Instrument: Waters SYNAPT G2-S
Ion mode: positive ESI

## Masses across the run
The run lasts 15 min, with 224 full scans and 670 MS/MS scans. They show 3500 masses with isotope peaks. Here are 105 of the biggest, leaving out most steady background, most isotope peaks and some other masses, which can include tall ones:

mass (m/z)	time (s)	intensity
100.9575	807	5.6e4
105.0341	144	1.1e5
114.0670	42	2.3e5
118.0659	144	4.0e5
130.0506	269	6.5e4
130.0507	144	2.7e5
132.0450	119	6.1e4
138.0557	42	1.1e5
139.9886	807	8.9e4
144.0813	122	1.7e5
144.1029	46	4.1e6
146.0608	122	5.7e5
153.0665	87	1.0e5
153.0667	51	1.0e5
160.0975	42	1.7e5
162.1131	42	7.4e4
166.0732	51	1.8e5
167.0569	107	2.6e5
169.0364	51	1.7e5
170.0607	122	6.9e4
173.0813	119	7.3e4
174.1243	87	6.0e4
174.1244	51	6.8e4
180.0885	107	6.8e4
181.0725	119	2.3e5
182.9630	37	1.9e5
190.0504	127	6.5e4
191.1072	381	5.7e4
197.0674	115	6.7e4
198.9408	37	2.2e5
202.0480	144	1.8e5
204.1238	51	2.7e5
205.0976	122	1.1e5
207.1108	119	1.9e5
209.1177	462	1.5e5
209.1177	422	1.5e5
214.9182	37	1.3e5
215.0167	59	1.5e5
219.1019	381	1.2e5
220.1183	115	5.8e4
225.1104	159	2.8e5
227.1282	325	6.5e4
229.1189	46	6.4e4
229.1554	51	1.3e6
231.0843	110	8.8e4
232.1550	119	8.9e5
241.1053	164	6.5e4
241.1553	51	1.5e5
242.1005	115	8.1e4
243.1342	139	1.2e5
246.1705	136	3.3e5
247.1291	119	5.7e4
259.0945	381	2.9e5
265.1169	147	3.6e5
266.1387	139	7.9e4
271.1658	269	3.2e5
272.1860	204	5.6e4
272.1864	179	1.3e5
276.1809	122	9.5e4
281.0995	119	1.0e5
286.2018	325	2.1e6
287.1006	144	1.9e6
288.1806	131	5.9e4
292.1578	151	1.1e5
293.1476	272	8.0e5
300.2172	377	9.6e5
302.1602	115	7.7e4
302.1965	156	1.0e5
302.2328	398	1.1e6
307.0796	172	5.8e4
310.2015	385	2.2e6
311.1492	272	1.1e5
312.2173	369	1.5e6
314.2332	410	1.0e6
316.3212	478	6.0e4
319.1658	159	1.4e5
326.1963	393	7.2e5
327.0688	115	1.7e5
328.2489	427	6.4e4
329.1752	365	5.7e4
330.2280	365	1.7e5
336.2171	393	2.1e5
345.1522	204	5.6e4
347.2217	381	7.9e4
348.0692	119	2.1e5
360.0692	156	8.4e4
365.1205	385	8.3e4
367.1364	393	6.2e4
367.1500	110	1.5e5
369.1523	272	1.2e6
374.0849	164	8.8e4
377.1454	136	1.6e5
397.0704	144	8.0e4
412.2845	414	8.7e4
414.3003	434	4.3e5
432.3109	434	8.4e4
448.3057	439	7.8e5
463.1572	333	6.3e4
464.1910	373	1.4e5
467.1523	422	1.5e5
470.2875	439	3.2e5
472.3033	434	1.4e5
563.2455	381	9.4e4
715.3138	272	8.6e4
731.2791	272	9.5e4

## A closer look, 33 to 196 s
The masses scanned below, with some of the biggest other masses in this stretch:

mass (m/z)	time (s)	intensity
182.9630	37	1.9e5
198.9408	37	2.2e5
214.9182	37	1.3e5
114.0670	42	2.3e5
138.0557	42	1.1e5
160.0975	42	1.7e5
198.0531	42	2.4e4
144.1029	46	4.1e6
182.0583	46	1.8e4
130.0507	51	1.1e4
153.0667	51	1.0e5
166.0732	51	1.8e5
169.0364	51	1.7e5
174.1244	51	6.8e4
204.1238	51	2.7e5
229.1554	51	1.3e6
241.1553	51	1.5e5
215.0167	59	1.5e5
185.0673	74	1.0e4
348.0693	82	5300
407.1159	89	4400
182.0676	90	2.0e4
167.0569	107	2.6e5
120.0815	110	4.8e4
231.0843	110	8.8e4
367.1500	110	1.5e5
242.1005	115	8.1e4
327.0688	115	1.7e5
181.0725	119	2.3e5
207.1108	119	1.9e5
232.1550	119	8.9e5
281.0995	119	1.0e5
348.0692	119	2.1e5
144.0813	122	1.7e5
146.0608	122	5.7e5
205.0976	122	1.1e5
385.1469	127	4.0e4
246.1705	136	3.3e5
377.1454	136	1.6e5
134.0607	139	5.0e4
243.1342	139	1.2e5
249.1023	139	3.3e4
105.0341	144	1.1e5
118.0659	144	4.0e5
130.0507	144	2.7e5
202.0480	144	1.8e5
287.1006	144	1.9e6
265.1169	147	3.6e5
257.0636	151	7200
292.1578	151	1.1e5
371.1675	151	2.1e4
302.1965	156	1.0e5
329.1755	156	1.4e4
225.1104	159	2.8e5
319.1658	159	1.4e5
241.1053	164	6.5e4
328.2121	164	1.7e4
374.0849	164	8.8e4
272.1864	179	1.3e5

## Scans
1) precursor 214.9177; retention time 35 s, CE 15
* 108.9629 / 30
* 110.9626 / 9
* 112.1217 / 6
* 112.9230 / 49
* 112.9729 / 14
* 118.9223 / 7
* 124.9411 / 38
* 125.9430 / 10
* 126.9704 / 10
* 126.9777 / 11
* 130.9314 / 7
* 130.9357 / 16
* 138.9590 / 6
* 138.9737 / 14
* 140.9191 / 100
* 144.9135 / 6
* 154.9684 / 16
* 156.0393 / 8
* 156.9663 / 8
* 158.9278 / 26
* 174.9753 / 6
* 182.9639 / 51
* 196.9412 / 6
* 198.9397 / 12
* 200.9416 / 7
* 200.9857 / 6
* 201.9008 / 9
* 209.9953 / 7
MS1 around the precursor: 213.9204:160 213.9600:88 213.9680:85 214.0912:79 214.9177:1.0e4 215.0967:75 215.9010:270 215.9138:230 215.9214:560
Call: Reads as inorganic or metal-containing ion.

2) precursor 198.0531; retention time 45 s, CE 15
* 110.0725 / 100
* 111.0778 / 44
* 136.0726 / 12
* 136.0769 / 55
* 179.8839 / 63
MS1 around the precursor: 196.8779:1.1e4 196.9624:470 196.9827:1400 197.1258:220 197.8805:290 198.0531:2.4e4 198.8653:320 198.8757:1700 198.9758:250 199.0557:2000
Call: Composition C7H13KNO3+; not identified further. Another ion of the same compound would help confirm this. Some main peaks are unassigned, so the spectrum may be mixed.

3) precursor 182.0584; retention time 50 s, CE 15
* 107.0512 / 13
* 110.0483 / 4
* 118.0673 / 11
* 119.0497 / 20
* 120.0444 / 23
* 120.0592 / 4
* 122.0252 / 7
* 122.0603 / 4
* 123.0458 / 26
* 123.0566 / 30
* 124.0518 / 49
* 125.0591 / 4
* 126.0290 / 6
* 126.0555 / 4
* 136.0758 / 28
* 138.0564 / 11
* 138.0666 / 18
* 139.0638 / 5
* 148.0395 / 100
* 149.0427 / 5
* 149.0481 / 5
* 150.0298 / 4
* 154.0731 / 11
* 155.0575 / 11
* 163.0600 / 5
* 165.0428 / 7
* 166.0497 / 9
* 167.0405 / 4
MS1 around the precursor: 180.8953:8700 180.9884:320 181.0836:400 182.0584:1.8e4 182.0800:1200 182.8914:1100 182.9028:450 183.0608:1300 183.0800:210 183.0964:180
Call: Composition C7H13KNO2+; not identified further. Another ion of the same compound would help confirm this. Some main peaks are unassigned, so the spectrum may be mixed.

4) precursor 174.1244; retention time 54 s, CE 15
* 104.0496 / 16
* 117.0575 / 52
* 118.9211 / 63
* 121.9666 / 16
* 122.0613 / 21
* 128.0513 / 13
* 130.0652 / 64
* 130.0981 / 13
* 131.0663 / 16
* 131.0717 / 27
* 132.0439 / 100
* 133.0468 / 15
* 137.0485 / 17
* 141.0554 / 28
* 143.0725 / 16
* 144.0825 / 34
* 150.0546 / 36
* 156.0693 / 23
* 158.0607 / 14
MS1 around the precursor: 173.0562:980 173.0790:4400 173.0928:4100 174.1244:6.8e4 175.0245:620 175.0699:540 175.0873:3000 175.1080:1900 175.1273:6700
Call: Formula: undetermined. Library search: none.

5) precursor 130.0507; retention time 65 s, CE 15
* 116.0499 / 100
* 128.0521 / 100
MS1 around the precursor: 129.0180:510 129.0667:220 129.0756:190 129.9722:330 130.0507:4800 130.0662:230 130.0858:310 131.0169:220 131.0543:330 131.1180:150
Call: Ion formula probably C5H8NO3+. Possibly formed in the source. Some main peaks are unassigned, so the spectrum may be mixed.

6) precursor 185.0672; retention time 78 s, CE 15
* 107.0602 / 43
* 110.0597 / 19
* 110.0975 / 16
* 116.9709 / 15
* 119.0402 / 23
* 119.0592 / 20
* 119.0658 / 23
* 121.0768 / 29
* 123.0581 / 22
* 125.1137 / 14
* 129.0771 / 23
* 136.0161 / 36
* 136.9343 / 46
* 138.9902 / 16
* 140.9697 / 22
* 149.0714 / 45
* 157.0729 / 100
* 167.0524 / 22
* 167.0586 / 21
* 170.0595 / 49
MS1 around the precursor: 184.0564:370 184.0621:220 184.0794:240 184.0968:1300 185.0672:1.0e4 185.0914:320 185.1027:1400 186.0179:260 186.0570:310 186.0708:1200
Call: Composition C6H9N4O3+; not identified further. Another ion of the same compound would help confirm this. Some main peaks are unassigned, so the spectrum may be mixed.

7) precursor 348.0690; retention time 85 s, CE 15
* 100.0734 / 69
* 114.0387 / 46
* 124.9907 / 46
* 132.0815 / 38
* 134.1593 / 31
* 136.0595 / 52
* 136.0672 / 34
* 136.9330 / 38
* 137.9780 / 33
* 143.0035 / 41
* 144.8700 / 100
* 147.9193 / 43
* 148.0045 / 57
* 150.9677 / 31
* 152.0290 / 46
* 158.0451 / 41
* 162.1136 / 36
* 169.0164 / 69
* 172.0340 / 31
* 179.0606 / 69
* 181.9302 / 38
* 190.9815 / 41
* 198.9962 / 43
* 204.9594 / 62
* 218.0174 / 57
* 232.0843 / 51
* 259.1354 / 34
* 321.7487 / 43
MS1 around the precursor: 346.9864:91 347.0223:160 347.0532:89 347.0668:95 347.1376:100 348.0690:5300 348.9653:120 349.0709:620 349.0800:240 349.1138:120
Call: Ion formula probably C14H15NNaO8+. Another ion of the same compound would help confirm this. Some main peaks are unassigned, so the spectrum may be mixed.

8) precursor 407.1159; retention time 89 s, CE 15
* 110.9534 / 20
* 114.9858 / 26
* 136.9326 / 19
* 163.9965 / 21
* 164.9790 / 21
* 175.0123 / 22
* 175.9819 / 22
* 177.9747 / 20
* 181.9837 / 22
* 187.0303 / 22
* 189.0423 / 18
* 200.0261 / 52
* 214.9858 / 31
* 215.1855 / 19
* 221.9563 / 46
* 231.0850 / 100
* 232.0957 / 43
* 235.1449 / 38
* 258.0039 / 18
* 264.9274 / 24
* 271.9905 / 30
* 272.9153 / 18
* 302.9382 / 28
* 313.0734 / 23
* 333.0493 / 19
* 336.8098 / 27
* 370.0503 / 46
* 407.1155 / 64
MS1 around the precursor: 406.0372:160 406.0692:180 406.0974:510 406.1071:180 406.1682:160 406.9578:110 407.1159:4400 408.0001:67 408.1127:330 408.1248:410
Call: Ion formula probably C14H24NaO12+. This scan alone may not settle the call. Some main peaks are unassigned, so the spectrum may be mixed.

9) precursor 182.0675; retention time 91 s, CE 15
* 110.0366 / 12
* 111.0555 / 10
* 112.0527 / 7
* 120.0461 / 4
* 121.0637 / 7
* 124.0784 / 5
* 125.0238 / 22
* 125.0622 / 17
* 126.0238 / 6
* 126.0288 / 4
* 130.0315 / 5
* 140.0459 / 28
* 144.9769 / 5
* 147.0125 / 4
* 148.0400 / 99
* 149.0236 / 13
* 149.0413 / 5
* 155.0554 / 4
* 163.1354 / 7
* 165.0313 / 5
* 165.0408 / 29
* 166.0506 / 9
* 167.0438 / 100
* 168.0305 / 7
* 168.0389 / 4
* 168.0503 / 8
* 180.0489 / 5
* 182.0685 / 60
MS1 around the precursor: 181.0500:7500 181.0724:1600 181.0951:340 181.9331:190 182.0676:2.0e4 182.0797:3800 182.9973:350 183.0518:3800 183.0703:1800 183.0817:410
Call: Likely formula C6H7N5O2 ([M+H]+, ion C6H8N5O2+). This scan alone may not settle the call.
Peak formulas, by exact mass:
  182.0685 C6H8N5O2+ (precursor)
  168.0503 C5H6N5O2+ loss of CH2
  165.0408 C6H5N4O2+ loss of NH3
  155.0554 C5H7N4O2+ loss of HCN
  140.0459 C5H6N3O2+ loss of CH2N2
  111.0555 C5H7N2O+ loss of CHN3O

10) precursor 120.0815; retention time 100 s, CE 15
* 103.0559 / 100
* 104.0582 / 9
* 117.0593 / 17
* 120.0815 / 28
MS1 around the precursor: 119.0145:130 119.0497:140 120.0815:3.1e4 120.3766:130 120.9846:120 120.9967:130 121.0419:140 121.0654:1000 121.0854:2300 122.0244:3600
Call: Composition C8H10N+; not identified further. This scan alone may not settle the call.

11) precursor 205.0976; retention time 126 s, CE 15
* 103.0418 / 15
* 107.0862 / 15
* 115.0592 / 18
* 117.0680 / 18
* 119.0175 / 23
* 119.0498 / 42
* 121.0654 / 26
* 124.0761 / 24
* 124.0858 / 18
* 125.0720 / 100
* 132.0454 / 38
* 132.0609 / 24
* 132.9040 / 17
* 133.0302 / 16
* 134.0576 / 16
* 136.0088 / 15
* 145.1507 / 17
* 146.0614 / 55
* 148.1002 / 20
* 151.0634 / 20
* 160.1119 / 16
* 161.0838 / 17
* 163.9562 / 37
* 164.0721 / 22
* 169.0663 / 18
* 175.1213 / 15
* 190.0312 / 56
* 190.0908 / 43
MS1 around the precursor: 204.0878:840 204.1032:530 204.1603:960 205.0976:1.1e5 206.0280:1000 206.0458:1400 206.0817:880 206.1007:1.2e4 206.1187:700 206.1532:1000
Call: Ion formula probably C11H13N2O2+. Some main peaks are unassigned, so the spectrum may be mixed.

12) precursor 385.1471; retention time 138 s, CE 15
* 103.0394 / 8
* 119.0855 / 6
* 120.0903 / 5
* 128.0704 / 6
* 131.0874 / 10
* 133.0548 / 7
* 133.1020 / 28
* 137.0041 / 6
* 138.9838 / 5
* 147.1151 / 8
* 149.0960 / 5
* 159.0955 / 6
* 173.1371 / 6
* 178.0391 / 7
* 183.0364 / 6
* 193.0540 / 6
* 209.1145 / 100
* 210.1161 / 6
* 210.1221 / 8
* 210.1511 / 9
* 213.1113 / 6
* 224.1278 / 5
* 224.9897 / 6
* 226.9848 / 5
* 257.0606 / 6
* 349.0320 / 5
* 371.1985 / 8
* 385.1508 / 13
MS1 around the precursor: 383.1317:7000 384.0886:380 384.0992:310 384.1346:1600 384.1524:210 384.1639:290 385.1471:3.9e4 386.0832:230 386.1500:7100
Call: Ion formula probably C16H26NaO9+. This scan alone may not settle the call.
Peak formulas, by exact mass:
  385.1508 C16H26NaO9+ (precursor)
  209.1145 C10H18NaO3+
  149.0960 C10H13O+
  133.1020 C10H13+
  119.0855 C9H11+
  103.0394 C4H7O3+

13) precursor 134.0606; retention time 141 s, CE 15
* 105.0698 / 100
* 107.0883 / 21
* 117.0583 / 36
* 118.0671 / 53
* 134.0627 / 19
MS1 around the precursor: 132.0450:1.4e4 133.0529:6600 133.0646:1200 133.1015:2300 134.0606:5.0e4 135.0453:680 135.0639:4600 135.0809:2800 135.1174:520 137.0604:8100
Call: Composition C8H8NO+; not identified further. This scan alone may not settle the call. Some main peaks are unassigned, so the spectrum may be mixed.

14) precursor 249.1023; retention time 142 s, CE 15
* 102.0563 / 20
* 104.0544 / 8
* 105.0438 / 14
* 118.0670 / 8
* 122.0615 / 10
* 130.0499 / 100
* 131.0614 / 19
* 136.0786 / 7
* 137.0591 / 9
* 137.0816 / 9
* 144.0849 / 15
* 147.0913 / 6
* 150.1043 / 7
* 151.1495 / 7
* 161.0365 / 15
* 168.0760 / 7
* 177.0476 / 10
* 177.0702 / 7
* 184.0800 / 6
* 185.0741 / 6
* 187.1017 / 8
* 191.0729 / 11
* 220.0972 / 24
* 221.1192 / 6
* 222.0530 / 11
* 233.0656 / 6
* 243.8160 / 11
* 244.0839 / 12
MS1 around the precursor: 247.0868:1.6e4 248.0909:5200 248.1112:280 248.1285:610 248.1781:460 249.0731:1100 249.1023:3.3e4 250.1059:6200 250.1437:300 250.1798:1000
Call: Composition C16H13N2O+; not identified further. This scan alone may not settle the call. Some main peaks are unassigned, so the spectrum may be mixed.

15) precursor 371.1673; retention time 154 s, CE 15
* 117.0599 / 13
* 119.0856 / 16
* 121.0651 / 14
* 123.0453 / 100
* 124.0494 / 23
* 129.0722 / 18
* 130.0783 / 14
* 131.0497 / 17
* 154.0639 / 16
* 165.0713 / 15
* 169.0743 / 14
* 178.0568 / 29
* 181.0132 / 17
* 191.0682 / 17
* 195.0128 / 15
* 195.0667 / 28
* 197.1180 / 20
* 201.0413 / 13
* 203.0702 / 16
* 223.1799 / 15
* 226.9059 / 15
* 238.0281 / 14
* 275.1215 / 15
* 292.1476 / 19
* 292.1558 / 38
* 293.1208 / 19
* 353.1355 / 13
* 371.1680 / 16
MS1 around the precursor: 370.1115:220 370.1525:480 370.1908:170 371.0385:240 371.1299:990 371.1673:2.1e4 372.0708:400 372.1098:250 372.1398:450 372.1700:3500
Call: Mass differences fit C6H6 to 293.1208. Fragments with one fitting formula: 123.0453 C7H7O2+, 119.0856 C9H11+. Formula: undetermined. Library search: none.

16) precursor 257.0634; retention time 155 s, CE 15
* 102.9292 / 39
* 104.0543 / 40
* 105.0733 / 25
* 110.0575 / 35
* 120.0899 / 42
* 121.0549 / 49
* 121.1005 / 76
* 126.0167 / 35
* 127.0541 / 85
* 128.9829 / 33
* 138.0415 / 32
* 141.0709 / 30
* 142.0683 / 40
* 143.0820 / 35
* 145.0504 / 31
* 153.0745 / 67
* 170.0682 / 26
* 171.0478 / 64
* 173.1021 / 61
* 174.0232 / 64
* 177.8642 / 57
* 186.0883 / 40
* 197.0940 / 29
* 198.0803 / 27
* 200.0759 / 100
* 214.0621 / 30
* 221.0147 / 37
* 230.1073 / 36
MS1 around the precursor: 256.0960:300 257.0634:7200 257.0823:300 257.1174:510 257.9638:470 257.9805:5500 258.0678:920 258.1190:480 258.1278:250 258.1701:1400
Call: Fragments with one fitting formula: 173.1021 C6H13N4O2+, 141.0709 C11H9+. Formula: undetermined. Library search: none.

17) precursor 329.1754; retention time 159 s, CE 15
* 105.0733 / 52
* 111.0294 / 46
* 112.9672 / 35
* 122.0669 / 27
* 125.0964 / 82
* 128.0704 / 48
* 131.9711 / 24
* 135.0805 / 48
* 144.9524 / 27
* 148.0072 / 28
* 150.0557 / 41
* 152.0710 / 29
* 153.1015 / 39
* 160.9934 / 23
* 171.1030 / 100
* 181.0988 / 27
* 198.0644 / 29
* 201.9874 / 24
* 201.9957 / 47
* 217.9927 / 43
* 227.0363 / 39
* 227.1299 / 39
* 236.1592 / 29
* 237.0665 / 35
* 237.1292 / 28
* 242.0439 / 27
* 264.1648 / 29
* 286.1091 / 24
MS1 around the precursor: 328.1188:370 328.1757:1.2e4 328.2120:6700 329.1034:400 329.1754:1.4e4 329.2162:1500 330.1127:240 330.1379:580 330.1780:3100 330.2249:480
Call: Ion formula probably C20H25O4+. This scan alone may not settle the call. Some main peaks are unassigned, so the spectrum may be mixed.

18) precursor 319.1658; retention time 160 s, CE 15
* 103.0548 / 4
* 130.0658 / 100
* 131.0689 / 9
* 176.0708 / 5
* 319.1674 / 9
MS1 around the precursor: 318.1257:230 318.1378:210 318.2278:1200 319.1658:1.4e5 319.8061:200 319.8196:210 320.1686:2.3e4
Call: Tentatively C[N+](C)(C)CC(CC(=O)[O-])OC(=O)Cc1c[nH]c2ccccc12 (C17H22N2O4, [M+H]+).
Chance of each structure for C17H22N2O4 [M+H]+:
  C[N+](C)(C)CC(CC(=O)[O-])OC(=O)Cc1c[nH]c2ccccc12 0.62
  something else 0.38
Peak formulas, by exact mass:
  319.1674 C17H23N2O4+ (precursor)
  176.0708 C10H10NO2+
  130.0658 C9H8N+

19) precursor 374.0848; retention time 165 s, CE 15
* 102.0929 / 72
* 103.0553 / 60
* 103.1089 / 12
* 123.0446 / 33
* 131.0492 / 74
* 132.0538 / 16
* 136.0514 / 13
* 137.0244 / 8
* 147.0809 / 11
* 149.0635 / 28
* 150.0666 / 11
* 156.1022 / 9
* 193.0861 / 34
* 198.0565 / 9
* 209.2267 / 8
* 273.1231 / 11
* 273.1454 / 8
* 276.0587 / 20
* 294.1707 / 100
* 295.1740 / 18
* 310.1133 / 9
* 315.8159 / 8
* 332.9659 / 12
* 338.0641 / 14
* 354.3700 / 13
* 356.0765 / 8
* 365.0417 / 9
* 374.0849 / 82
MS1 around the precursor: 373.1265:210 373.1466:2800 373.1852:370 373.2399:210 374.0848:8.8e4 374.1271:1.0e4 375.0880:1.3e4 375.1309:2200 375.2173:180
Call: Mass differences fit 2 H2O to 338.0641. Fragments with one fitting formula: 103.0553 C8H7+. Formula: undetermined. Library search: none.

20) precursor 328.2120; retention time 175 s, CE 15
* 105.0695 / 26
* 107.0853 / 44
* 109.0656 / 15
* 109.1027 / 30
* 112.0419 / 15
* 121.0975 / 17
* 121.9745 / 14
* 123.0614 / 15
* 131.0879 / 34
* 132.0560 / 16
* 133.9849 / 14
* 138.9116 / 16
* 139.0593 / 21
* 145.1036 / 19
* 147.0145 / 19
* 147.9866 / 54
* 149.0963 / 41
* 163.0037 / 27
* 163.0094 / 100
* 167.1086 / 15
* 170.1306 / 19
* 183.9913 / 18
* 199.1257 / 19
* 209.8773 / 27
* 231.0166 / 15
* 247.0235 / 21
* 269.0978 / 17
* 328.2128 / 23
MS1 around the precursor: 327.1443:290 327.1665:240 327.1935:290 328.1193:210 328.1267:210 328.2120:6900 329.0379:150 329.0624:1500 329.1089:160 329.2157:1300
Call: Ion formula probably C17H30NO5+. This spectrum alone may not be enough to confirm it. Some main peaks are unassigned, so the spectrum may be mixed.

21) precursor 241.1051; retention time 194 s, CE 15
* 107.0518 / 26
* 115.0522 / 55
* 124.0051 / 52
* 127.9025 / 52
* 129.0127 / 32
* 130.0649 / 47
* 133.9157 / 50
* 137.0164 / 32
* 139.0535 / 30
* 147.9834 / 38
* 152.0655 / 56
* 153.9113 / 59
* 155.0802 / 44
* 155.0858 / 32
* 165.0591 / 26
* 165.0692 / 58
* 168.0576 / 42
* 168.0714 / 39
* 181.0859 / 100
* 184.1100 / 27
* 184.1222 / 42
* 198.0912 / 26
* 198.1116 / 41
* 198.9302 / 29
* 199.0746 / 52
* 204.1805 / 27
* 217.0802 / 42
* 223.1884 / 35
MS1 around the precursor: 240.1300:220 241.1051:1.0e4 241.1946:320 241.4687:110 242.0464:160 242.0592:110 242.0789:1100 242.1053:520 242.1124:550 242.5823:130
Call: Fragments with one fitting formula: 155.0858 C12H11+. Formula: undetermined. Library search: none.

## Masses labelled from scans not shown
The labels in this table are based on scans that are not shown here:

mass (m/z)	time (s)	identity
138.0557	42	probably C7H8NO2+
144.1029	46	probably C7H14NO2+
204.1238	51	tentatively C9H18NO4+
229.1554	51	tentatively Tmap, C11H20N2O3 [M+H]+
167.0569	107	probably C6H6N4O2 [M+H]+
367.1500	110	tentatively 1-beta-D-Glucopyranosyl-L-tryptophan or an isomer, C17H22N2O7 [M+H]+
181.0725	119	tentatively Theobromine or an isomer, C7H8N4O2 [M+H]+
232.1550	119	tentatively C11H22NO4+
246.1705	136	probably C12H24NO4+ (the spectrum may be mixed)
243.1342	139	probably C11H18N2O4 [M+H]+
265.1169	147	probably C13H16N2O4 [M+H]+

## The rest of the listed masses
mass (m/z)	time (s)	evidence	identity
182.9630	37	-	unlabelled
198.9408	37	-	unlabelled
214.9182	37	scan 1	probably an inorganic or metal-containing ion
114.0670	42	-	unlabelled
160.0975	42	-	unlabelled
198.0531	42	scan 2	probably C7H13KNO3+ (the spectrum may be mixed)
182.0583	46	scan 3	probably C7H13KNO2+ (the spectrum may be mixed)
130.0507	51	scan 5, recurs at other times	tentatively C5H8NO3+ (the spectrum may be mixed) (perhaps background, or a peak's tail)
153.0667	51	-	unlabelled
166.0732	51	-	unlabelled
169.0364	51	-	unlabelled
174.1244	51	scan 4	unlabelled
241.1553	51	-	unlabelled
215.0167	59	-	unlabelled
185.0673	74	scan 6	probably C6H9N4O3+ (the spectrum may be mixed)
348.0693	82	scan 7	tentatively C14H15NNaO8+ (the spectrum may be mixed)
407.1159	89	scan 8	tentatively C14H24NaO12+ (the spectrum may be mixed)
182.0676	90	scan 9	probably C6H7N5O2 [M+H]+
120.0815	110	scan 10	probably C8H10N+
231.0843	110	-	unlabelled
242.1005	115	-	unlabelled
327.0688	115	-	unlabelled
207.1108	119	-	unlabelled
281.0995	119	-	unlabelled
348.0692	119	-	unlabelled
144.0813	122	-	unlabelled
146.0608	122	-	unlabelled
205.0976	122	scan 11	tentatively C11H13N2O2+ (the spectrum may be mixed)
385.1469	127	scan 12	tentatively C16H26NaO9+
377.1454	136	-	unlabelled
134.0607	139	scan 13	probably C8H8NO+ (the spectrum may be mixed)
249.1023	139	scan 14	probably C16H13N2O+ (the spectrum may be mixed)
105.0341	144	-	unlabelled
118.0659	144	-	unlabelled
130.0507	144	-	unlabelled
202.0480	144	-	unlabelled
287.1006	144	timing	probably [M+Na]+ of the molecule that gives 265.1169 (C13H16N2O4)
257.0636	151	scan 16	unlabelled
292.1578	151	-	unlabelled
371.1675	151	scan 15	unlabelled
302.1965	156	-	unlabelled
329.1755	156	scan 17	tentatively C20H25O4+ (the spectrum may be mixed)
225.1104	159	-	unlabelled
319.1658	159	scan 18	tentatively C[N+](C)(C)CC(CC(=O)[O-])OC(=O)Cc1c[nH]c2ccccc12, C17H22N2O4 [M+H]+
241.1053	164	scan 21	unlabelled
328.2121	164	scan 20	tentatively C17H30NO5+ (the spectrum may be mixed)
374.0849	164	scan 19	unlabelled
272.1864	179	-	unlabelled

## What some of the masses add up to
- At 147 s, 2 masses probably come from one molecule, C13H16N2O4: 265.1169 [M+H]+ and 287.1006 [M+Na]+.